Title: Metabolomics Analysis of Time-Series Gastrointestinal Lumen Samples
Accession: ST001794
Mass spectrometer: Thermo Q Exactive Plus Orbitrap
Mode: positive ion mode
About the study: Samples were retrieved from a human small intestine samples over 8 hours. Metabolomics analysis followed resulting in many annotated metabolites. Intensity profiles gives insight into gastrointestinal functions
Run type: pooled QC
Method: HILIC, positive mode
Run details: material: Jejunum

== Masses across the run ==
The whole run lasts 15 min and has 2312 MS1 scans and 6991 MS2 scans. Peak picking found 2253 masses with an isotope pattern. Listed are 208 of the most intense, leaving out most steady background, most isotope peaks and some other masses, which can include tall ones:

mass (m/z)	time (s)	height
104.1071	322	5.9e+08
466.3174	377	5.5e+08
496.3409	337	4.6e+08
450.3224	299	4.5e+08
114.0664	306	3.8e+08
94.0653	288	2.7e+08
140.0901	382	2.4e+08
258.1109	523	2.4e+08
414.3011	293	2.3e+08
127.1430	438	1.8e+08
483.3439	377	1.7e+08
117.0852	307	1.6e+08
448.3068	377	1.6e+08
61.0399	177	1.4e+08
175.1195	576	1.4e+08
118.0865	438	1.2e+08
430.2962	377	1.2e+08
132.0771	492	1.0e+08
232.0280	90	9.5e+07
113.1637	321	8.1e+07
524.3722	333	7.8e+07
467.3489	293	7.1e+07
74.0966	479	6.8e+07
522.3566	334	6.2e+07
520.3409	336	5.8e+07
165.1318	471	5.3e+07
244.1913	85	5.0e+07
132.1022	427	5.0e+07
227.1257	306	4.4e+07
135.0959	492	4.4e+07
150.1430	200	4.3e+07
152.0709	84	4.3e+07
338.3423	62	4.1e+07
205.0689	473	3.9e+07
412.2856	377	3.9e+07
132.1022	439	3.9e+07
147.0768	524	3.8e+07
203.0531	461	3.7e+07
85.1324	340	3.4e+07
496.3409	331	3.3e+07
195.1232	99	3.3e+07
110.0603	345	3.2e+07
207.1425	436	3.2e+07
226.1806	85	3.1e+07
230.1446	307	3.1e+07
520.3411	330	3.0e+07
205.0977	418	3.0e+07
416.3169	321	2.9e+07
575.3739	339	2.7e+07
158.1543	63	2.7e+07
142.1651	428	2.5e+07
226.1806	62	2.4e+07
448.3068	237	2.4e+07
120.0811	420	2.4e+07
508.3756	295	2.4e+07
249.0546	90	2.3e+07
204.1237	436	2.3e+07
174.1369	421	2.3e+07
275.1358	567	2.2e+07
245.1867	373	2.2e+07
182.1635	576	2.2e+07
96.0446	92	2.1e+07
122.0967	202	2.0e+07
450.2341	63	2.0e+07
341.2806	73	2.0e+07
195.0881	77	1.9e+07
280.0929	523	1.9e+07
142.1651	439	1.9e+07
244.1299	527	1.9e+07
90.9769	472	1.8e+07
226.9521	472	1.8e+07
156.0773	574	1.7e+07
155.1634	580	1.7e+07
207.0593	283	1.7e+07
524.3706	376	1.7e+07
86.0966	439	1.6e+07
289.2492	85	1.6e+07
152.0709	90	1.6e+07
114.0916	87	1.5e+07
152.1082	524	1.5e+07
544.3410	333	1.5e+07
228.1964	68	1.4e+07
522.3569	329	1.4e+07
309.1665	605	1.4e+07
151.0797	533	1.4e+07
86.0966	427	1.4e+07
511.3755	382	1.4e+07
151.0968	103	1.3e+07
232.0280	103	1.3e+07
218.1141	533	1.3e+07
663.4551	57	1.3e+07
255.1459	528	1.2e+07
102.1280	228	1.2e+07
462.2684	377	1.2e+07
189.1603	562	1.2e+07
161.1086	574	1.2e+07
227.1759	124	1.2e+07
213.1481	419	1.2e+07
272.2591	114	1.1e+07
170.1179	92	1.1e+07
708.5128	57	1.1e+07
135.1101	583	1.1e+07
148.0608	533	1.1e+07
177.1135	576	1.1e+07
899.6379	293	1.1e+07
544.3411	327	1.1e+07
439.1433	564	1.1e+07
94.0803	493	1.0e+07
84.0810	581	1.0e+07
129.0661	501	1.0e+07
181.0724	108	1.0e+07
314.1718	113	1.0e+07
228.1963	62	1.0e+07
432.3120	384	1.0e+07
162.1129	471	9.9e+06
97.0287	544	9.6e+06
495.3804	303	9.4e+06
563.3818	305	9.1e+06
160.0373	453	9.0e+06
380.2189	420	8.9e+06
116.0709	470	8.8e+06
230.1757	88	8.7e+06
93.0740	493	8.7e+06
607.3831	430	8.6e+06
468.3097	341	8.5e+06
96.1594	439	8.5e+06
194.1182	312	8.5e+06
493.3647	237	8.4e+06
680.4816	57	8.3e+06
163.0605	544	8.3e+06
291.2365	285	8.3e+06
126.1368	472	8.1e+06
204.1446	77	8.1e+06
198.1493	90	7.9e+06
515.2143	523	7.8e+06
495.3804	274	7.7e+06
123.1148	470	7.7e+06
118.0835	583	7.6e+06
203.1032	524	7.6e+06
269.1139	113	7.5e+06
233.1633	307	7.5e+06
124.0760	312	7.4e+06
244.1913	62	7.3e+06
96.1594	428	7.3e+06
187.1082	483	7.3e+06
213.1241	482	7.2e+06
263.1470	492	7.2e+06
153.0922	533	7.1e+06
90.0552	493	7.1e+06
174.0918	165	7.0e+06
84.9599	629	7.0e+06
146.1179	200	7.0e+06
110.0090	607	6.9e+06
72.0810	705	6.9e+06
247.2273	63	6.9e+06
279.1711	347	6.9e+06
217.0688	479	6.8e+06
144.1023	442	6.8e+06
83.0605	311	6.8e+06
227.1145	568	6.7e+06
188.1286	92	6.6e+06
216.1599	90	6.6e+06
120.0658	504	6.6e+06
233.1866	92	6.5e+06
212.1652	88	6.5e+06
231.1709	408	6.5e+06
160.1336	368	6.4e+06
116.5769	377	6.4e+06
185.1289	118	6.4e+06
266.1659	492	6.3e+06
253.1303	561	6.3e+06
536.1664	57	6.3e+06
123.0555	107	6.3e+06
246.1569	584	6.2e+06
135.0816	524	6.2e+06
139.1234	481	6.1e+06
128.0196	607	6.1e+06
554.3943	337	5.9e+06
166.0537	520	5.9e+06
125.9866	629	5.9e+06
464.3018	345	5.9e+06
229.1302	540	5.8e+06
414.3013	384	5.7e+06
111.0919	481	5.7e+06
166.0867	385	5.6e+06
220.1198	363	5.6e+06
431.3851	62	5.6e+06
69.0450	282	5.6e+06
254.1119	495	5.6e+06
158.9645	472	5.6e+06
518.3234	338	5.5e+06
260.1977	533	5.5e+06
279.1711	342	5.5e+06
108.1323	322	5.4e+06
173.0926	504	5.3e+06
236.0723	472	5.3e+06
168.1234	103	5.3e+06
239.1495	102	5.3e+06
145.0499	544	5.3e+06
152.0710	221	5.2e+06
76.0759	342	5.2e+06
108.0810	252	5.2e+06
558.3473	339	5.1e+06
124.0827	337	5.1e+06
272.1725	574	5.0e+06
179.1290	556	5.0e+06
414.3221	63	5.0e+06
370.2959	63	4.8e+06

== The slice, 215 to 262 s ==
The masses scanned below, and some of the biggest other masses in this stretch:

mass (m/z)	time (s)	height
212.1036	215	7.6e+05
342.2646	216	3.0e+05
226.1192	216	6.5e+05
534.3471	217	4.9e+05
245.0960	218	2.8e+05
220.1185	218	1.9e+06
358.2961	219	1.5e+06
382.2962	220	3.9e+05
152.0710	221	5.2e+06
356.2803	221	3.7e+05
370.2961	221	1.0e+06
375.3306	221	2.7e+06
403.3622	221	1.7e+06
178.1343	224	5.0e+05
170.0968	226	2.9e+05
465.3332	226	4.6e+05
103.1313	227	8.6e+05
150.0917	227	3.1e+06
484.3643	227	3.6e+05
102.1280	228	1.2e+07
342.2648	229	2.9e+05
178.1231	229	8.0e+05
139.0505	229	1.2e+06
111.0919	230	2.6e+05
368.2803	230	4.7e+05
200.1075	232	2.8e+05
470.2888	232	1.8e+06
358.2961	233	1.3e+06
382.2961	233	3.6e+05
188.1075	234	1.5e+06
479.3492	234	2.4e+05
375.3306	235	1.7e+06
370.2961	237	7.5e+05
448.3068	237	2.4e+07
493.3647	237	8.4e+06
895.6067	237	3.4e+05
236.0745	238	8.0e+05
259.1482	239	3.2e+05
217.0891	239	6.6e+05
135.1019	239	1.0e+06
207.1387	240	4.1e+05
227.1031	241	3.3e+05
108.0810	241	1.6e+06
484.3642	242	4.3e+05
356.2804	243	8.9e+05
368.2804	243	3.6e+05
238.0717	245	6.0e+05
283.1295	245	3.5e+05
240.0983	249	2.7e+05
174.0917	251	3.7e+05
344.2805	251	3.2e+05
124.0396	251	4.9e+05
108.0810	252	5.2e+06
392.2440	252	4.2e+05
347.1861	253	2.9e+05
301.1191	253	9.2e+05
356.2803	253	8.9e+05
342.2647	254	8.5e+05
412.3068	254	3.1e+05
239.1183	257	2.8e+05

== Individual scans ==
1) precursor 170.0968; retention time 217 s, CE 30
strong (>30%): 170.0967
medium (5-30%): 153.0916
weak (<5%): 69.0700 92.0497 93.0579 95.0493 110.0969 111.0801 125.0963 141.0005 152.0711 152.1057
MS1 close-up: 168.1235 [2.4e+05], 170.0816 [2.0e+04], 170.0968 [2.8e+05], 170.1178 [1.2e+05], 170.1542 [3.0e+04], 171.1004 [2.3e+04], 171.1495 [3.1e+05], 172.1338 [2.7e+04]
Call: The ion is C12H12N+.

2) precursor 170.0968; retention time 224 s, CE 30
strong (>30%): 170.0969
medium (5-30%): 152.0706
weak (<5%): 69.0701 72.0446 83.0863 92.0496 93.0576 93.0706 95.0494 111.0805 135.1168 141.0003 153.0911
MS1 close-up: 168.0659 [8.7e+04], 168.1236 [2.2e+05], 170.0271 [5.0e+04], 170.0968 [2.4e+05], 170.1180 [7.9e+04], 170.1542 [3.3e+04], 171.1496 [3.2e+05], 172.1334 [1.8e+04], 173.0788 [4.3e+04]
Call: The ion is C12H12N+.

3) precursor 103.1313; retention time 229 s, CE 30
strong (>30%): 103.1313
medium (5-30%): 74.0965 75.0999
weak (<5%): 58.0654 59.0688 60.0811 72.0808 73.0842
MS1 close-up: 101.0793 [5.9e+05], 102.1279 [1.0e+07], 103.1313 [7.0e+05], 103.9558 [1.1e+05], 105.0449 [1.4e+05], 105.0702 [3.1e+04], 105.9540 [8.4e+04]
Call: The ion is C6H16N+. The selected precursor is its M+1 isotope peak.

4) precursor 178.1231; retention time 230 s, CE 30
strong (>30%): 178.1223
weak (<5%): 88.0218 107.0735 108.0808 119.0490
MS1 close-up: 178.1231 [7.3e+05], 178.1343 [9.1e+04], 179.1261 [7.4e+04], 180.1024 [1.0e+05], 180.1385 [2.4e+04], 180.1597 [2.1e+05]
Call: Ion C11H16NO+, likely [M+H]+ of C11H15NO; structure open. (p = 0.75).
Fragment ions:
  178.1223 = precursor
  119.0490 = C8H7O+ (loss of C3H9N)
  108.0808 = C7H10N+ (loss of C4H6O)
  107.0735 = C7H9N+•
Structure candidates for C11H15NO [M+H]+, most likely first:
  N-(4-methylphenyl)butanamide, CCCC(=O)Nc1ccc(C)cc1, p=7%
  1-(3-ethyl-6,7-dihydro-5H-pyrrolizin-1-yl)ethanone, CCc1cc(C(C)=O)c2n1CCC2, p=4%
  not listed, p=89%

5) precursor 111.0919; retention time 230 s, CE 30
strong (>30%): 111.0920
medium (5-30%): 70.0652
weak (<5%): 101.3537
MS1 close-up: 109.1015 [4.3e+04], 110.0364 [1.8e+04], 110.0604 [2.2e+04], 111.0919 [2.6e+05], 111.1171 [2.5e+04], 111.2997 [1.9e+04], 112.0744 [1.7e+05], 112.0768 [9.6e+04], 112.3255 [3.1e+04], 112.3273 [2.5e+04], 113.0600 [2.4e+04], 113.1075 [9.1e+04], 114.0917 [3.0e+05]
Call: The ion is C6H11N2+. A better scan would help confirm this. (p = 0.97).
Fragment ions:
  111.0920 = precursor
  70.0652 = C4H8N+ (loss of C2H3N)

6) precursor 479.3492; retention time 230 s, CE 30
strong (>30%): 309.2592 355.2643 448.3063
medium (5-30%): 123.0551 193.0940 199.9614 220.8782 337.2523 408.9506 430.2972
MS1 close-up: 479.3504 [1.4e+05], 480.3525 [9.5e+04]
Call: Neutral losses: CH5N to 448.3063.

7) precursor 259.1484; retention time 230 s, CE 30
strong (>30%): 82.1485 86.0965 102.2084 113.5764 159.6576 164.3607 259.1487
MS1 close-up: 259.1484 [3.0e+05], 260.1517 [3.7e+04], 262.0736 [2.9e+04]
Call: Ion formula probably C12H23N2O2S+. Another ion of the same compound would help confirm this. Some main peaks are unassigned, so the spectrum may be mixed.

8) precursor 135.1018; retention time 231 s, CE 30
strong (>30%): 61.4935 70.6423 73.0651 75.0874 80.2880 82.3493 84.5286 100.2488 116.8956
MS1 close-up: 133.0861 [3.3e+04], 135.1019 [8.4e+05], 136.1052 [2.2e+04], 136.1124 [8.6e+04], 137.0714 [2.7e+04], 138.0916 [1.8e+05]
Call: Ion C6H15O3+, likely [M+H]+ of C6H14O3; structure open. Some main peaks are unassigned, so the spectrum may be mixed.

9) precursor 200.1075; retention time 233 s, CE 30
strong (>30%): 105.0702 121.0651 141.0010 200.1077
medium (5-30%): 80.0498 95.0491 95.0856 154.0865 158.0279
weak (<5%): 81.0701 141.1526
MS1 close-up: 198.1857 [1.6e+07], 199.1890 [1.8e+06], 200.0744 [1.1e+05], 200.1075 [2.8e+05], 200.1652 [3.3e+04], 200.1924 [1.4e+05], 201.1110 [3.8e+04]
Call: Ion C13H14NO+, likely [M]+ of C13H14NO; structure open. (p = 0.78).
Fragment ions:
  200.1077 = precursor
  121.0651 = C8H9O+ (loss of C5H5N)
  105.0702 = C8H9+ (loss of C5H5NO)
  95.0856 = C7H11+ (loss of C6H3NO)
  95.0491 = C6H7O+ (loss of C7H7N)
  81.0701 = C6H9+ (loss of C7H5NO)
  80.0498 = C5H6N+ (loss of C8H8O)
Structure candidates, most likely first:
  4-(2-pyridin-1-ium-1-ylethyl)phenolate, [O-]c1ccc(CC[n+]2ccccc2)cc1 as [M]+, p=17%
  1-phenyl-2-pyridin-1-ium-1-ylethanol, OC(C[n+]1ccccc1)c1ccccc1 as [M]+, p=3%
  not listed, p=80%

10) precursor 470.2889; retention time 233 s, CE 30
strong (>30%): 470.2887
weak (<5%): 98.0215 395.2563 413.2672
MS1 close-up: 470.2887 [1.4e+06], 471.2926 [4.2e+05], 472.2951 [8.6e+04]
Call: Ion formula probably C26H41NNaO5+. (p = 0.52). Likely class: Steroids and steroid derivatives.
Fragment ions:
  470.2887 = precursor
  413.2672 = C24H38NaO4+ (loss of C2H3NO)
  395.2563 = C24H36NaO3+ (loss of C2H5NO2)
  98.0215 = C2H5NNaO2+

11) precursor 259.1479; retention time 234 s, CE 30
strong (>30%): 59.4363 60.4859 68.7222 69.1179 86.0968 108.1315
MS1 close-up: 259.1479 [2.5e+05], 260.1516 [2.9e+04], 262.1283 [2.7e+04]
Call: Ion formula probably C12H23N2O2S+. Another ion of the same compound would help confirm this. Some main peaks are unassigned, so the spectrum may be mixed.

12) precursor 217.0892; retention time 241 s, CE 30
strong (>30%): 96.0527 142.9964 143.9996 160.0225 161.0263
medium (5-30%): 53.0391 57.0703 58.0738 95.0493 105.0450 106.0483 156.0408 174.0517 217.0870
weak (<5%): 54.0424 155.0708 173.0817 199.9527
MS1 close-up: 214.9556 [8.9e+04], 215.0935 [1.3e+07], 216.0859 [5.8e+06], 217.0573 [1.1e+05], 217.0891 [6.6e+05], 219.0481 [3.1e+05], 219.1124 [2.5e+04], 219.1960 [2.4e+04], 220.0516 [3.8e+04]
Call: Probably not a sample metabolite as such: magnesium adduct ion, MgC4H16N3O4Na+. (p = 0.55)

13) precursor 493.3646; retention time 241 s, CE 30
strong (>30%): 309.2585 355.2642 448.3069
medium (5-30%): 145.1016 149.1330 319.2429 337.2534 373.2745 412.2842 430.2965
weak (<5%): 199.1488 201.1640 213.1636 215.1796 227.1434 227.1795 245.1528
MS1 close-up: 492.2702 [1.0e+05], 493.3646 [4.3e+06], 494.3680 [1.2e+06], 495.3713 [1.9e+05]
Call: Ion C28H49N2O5+, likely [M+NH4]+ of C28H45NO5; structure open. (p = 0.81).
Fragment ions:
  448.3069 = C26H42NO5+ (loss of C2H7N)
  430.2965 = C26H40NO4+
  373.2745 = C24H37O3+ (loss of C4H12N2O2)
  149.1330 = C11H17+
  145.1016 = C11H13+

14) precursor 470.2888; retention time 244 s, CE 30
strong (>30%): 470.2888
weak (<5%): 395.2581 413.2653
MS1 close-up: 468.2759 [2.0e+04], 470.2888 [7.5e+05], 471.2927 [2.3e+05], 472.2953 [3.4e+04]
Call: Ion C26H41NNaO5+, likely [M+Na]+ of C26H41NO5; structure open. (p = 0.83). Likely class: Steroids and steroid derivatives.
Fragment ions:
  470.2888 = precursor
  395.2581 = C26H35O3+
Structure candidates for C26H41NO5 [M+Na]+, most likely first:
  CC(CCC(=O)NCC(=O)O)C1CCC2C3CCC4CC(=O)CCC4(C)C3CC(O)C12C (in silico), p=12%
  CC(CCC(=O)NCC(=O)O)C1CCC2C3C(O)CC4CC(=O)CCC4(C)C3CCC12C (in silico), p=3%
  not listed, p=85%

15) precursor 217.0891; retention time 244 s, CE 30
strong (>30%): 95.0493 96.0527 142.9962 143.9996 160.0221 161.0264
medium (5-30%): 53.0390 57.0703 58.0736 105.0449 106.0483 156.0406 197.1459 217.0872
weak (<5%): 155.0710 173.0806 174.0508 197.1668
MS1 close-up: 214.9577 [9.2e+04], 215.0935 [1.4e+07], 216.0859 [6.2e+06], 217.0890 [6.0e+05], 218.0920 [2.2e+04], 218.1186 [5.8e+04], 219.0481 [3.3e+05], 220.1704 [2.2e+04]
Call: Probably not a sample metabolite as such: magnesium adduct ion, MgC4H16N3O4Na+. (p = 0.55)

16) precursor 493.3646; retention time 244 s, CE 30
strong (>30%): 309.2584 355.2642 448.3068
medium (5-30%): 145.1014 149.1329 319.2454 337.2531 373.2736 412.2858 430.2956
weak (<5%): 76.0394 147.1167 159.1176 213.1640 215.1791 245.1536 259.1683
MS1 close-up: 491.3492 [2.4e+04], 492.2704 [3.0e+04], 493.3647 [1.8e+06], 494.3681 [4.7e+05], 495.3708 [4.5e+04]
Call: Ion C28H49N2O5+, likely [M+NH4]+ of C28H45NO5; structure open. (p = 0.81).
Fragment ions:
  448.3068 = C26H42NO5+ (loss of C2H7N)
  430.2956 = C26H40NO4+
  412.2858 = C26H38NO3+
  373.2736 = C24H37O3+ (loss of C4H12N2O2)
  215.1791 = C16H23+
  149.1329 = C11H17+
  145.1014 = C11H13+

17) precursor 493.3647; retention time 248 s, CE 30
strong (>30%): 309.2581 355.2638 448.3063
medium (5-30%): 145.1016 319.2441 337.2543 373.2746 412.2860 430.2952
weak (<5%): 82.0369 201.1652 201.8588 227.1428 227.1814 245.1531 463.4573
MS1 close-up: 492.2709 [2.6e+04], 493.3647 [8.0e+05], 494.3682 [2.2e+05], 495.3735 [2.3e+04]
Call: Ion C28H49N2O5+, likely [M+NH4]+ of C28H45NO5; structure open. (p = 0.81).
Fragment ions:
  448.3063 = C26H42NO5+ (loss of C2H7N)
  430.2952 = C26H40NO4+
  412.2860 = C26H38NO3+
  373.2746 = C24H37O3+ (loss of C4H12N2O2)
  145.1016 = C11H13+

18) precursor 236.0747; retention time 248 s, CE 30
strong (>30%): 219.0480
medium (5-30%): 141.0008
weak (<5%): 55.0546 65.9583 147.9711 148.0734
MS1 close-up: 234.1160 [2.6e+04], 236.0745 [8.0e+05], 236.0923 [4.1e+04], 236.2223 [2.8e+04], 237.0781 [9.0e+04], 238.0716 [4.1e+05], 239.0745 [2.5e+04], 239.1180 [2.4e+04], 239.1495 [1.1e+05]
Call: Ion formula probably C12H14NO2S+. (p = 0.71).
Fragment ions:
  219.0480 = C12H11O2S+ (loss of NH3)
  141.0008 = C6H5O2S+ (loss of C6H9N)
  55.0546 = C4H7+ (loss of C8H7NO2S)

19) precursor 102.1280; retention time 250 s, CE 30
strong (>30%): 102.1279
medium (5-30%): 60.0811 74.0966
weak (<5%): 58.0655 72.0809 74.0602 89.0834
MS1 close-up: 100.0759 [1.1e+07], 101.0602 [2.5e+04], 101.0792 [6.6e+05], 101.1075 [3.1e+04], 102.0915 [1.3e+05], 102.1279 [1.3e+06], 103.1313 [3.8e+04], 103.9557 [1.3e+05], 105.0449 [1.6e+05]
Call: The ion is C6H16N+. (p = 1.00). Likely class: Organonitrogen compounds.
Fragment ions:
  102.1279 = precursor
  74.0966 = C4H12N+ (loss of C2H4)
  72.0809 = C4H10N+ (loss of C2H6)
  60.0811 = C3H10N+ (loss of C3H6)
  58.0655 = C3H8N+ (loss of C3H8)

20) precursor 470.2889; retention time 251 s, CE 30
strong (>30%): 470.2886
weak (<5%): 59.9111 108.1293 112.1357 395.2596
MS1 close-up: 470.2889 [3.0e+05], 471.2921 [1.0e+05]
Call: Ion formula probably C26H41NNaO5+. A better scan would help confirm this.

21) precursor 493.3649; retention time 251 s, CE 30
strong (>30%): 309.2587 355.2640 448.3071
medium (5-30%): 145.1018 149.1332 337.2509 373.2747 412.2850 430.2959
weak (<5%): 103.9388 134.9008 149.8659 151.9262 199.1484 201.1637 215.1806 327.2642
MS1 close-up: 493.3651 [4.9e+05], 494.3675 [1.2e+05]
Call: Ion C28H49N2O5+, likely [M+NH4]+ of C28H45NO5; structure open. (p = 0.81).
Fragment ions:
  448.3071 = C26H42NO5+ (loss of C2H7N)
  430.2959 = C26H40NO4+
  412.2850 = C26H38NO3+
  373.2747 = C24H37O3+ (loss of C4H12N2O2)
  201.1637 = C15H21+
  149.1332 = C11H17+
  145.1018 = C11H13+

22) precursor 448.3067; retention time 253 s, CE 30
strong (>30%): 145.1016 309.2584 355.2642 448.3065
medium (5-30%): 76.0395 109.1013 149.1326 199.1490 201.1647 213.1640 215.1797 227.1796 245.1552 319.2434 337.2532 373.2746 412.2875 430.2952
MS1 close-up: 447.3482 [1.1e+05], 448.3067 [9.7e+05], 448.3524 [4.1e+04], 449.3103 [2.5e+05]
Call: Comes out with scan 14, and together they fit one molecule, C26H41NO5, as [M+Na]+ there and [M+H]+ here. The ion is then C26H42NO5+.
Fragment ions:
  448.3065 = precursor
  430.2952 = C26H40NO4+ (loss of H2O)
  373.2746 = C24H37O3+ (loss of C2H5NO2)
  355.2642 = C24H35O2+ (loss of C2H7NO3)
  337.2532 = C24H33O+
  319.2434 = C24H31+
  309.2584 = C23H33+ (loss of C3H9NO5)
  245.1552 = C16H21O2+
  227.1796 = C17H23+
  215.1797 = C16H23+
  213.1640 = C16H21+
  201.1647 = C15H21+
  199.1490 = C15H19+
  149.1326 = C11H17+
  145.1016 = C11H13+
  109.1013 = C8H13+
  76.0395 = C2H6NO2+

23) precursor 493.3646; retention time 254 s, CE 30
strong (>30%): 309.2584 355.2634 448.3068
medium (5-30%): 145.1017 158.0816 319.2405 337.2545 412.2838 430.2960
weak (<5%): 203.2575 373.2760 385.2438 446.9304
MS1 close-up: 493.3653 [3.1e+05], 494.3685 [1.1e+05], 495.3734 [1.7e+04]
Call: Ion C28H49N2O5+, likely [M+NH4]+ of C28H45NO5; structure open. (p = 0.80).
Fragment ions:
  448.3068 = C26H42NO5+ (loss of C2H7N)
  430.2960 = C26H40NO4+
  158.0816 = C7H12NO3+
  145.1017 = C11H13+

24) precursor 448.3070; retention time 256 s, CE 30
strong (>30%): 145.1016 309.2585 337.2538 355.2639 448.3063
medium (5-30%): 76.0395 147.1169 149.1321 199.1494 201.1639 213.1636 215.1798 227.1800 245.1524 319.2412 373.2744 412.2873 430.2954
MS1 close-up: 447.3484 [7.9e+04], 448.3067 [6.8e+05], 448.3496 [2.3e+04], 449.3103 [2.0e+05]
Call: This mass peaks at the same time as that of scan 14, and the two masses fit one molecule, C26H41NO5, as [M+Na]+ there and [M+H]+ here. That would make the ion C26H42NO5+.
Fragment ions:
  448.3063 = precursor
  430.2954 = C26H40NO4+ (loss of H2O)
  373.2744 = C24H37O3+ (loss of C2H5NO2)
  355.2639 = C24H35O2+ (loss of C2H7NO3)
  337.2538 = C24H33O+
  309.2585 = C23H33+ (loss of C3H9NO5)
  227.1800 = C17H23+
  215.1798 = C16H23+
  213.1636 = C16H21+
  201.1639 = C15H21+
  199.1494 = C15H19+
  149.1321 = C11H17+
  147.1169 = C11H15+
  145.1016 = C11H13+
  76.0395 = C2H6NO2+

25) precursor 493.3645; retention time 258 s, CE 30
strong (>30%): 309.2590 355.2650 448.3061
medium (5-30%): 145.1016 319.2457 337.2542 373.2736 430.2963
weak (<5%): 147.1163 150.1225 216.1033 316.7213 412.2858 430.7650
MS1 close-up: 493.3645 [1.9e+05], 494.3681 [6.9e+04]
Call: Ion C28H49N2O5+, likely [M+NH4]+ of C28H45NO5; structure open. (p = 0.80).
Fragment ions:
  448.3061 = C26H42NO5+ (loss of C2H7N)
  430.2963 = C26H40NO4+
  412.2858 = C26H38NO3+
  373.2736 = C24H37O3+ (loss of C4H12N2O2)
  216.1033 = C13H14NO2+
  147.1163 = C11H15+
  145.1016 = C11H13+

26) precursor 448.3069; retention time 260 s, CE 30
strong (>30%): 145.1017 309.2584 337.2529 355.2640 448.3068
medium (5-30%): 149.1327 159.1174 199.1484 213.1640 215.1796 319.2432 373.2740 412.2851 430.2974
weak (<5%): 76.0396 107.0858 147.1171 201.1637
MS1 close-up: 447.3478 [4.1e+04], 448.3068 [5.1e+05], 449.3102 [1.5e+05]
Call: This mass peaks at the same time as that of scan 14, and the two masses fit one molecule, C26H41NO5, as [M+Na]+ there and [M+H]+ here. The ion is then C26H42NO5+.
Fragment ions:
  448.3068 = precursor
  430.2974 = C26H40NO4+ (loss of H2O)
  412.2851 = C26H38NO3+ (loss of 2 H2O)
  373.2740 = C24H37O3+ (loss of C2H5NO2)
  355.2640 = C24H35O2+ (loss of C2H7NO3)
  337.2529 = C24H33O+
  319.2432 = C24H31+
  309.2584 = C23H33+ (loss of C3H9NO5)
  215.1796 = C16H23+
  213.1640 = C16H21+
  201.1637 = C15H21+
  199.1484 = C15H19+
  159.1174 = C12H15+
  149.1327 = C11H17+
  147.1171 = C11H15+
  145.1017 = C11H13+
  107.0858 = C8H11+
  76.0396 = C2H6NO2+

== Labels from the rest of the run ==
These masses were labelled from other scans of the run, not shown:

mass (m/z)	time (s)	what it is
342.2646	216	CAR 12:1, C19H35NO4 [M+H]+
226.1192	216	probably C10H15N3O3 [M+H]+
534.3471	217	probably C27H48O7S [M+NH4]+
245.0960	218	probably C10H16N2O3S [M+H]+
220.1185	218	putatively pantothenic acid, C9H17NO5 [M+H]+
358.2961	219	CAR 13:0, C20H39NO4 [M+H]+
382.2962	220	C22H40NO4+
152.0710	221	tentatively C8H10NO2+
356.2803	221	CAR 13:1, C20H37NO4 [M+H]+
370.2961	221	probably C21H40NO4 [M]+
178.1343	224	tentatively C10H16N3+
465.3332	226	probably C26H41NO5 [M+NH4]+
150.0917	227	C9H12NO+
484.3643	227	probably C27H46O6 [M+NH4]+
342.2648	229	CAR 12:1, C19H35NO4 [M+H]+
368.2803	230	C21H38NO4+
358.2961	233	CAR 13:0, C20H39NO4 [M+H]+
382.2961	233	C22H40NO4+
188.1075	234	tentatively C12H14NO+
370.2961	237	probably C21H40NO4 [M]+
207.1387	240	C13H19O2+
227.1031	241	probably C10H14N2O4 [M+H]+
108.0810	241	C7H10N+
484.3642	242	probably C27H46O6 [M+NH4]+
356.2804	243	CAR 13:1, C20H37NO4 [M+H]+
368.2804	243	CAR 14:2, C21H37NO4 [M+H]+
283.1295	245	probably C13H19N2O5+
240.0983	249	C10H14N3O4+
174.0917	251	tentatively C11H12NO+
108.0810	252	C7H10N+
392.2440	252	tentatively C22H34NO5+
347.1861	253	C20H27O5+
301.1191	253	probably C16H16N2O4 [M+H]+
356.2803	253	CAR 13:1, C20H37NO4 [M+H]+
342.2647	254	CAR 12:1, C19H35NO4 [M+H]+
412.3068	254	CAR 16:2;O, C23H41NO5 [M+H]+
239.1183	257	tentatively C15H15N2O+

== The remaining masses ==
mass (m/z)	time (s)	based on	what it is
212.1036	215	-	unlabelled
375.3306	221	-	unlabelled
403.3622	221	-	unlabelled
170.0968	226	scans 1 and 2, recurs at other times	probably C12H12N+ (perhaps background, or a peak's tail)
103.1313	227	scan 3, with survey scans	probably an isotope peak of 102.1280
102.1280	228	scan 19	C6H16N+
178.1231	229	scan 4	probably C11H15NO [M+H]+
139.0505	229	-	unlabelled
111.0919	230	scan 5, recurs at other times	probably C6H11N2+ (perhaps background, or a peak's tail)
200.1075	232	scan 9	probably C13H14NO [M]+
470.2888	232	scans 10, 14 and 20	probably C26H41NO5 [M+Na]+
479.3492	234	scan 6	unlabelled
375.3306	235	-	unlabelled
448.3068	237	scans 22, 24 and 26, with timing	probably [M+H]+ of the molecule that gives 470.2888 (C26H41NO5)
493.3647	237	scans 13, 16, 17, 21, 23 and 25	probably C28H45NO5 [M+NH4]+
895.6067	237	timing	probably [2M+H]+ of the molecule that gives 470.2888 (C26H41NO5)
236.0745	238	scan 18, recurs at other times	tentatively C12H14NO2S+ (perhaps background, or a peak's tail)
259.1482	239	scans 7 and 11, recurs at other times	tentatively C12H23N2O2S+ (the spectrum may be mixed) (perhaps background, or a peak's tail)
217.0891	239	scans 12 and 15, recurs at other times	probably a magnesium adduct ion (perhaps background, or a peak's tail)
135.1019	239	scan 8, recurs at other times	probably C6H14O3 [M+H]+ (the spectrum may be mixed) (perhaps background, or a peak's tail)
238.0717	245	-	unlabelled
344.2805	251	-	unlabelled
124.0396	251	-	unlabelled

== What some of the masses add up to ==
- At 232 s, 3 masses probably come from one molecule, C26H41NO5: 470.2888 [M+Na]+, 448.3068 [M+H]+ and 895.6067 [2M+H]+.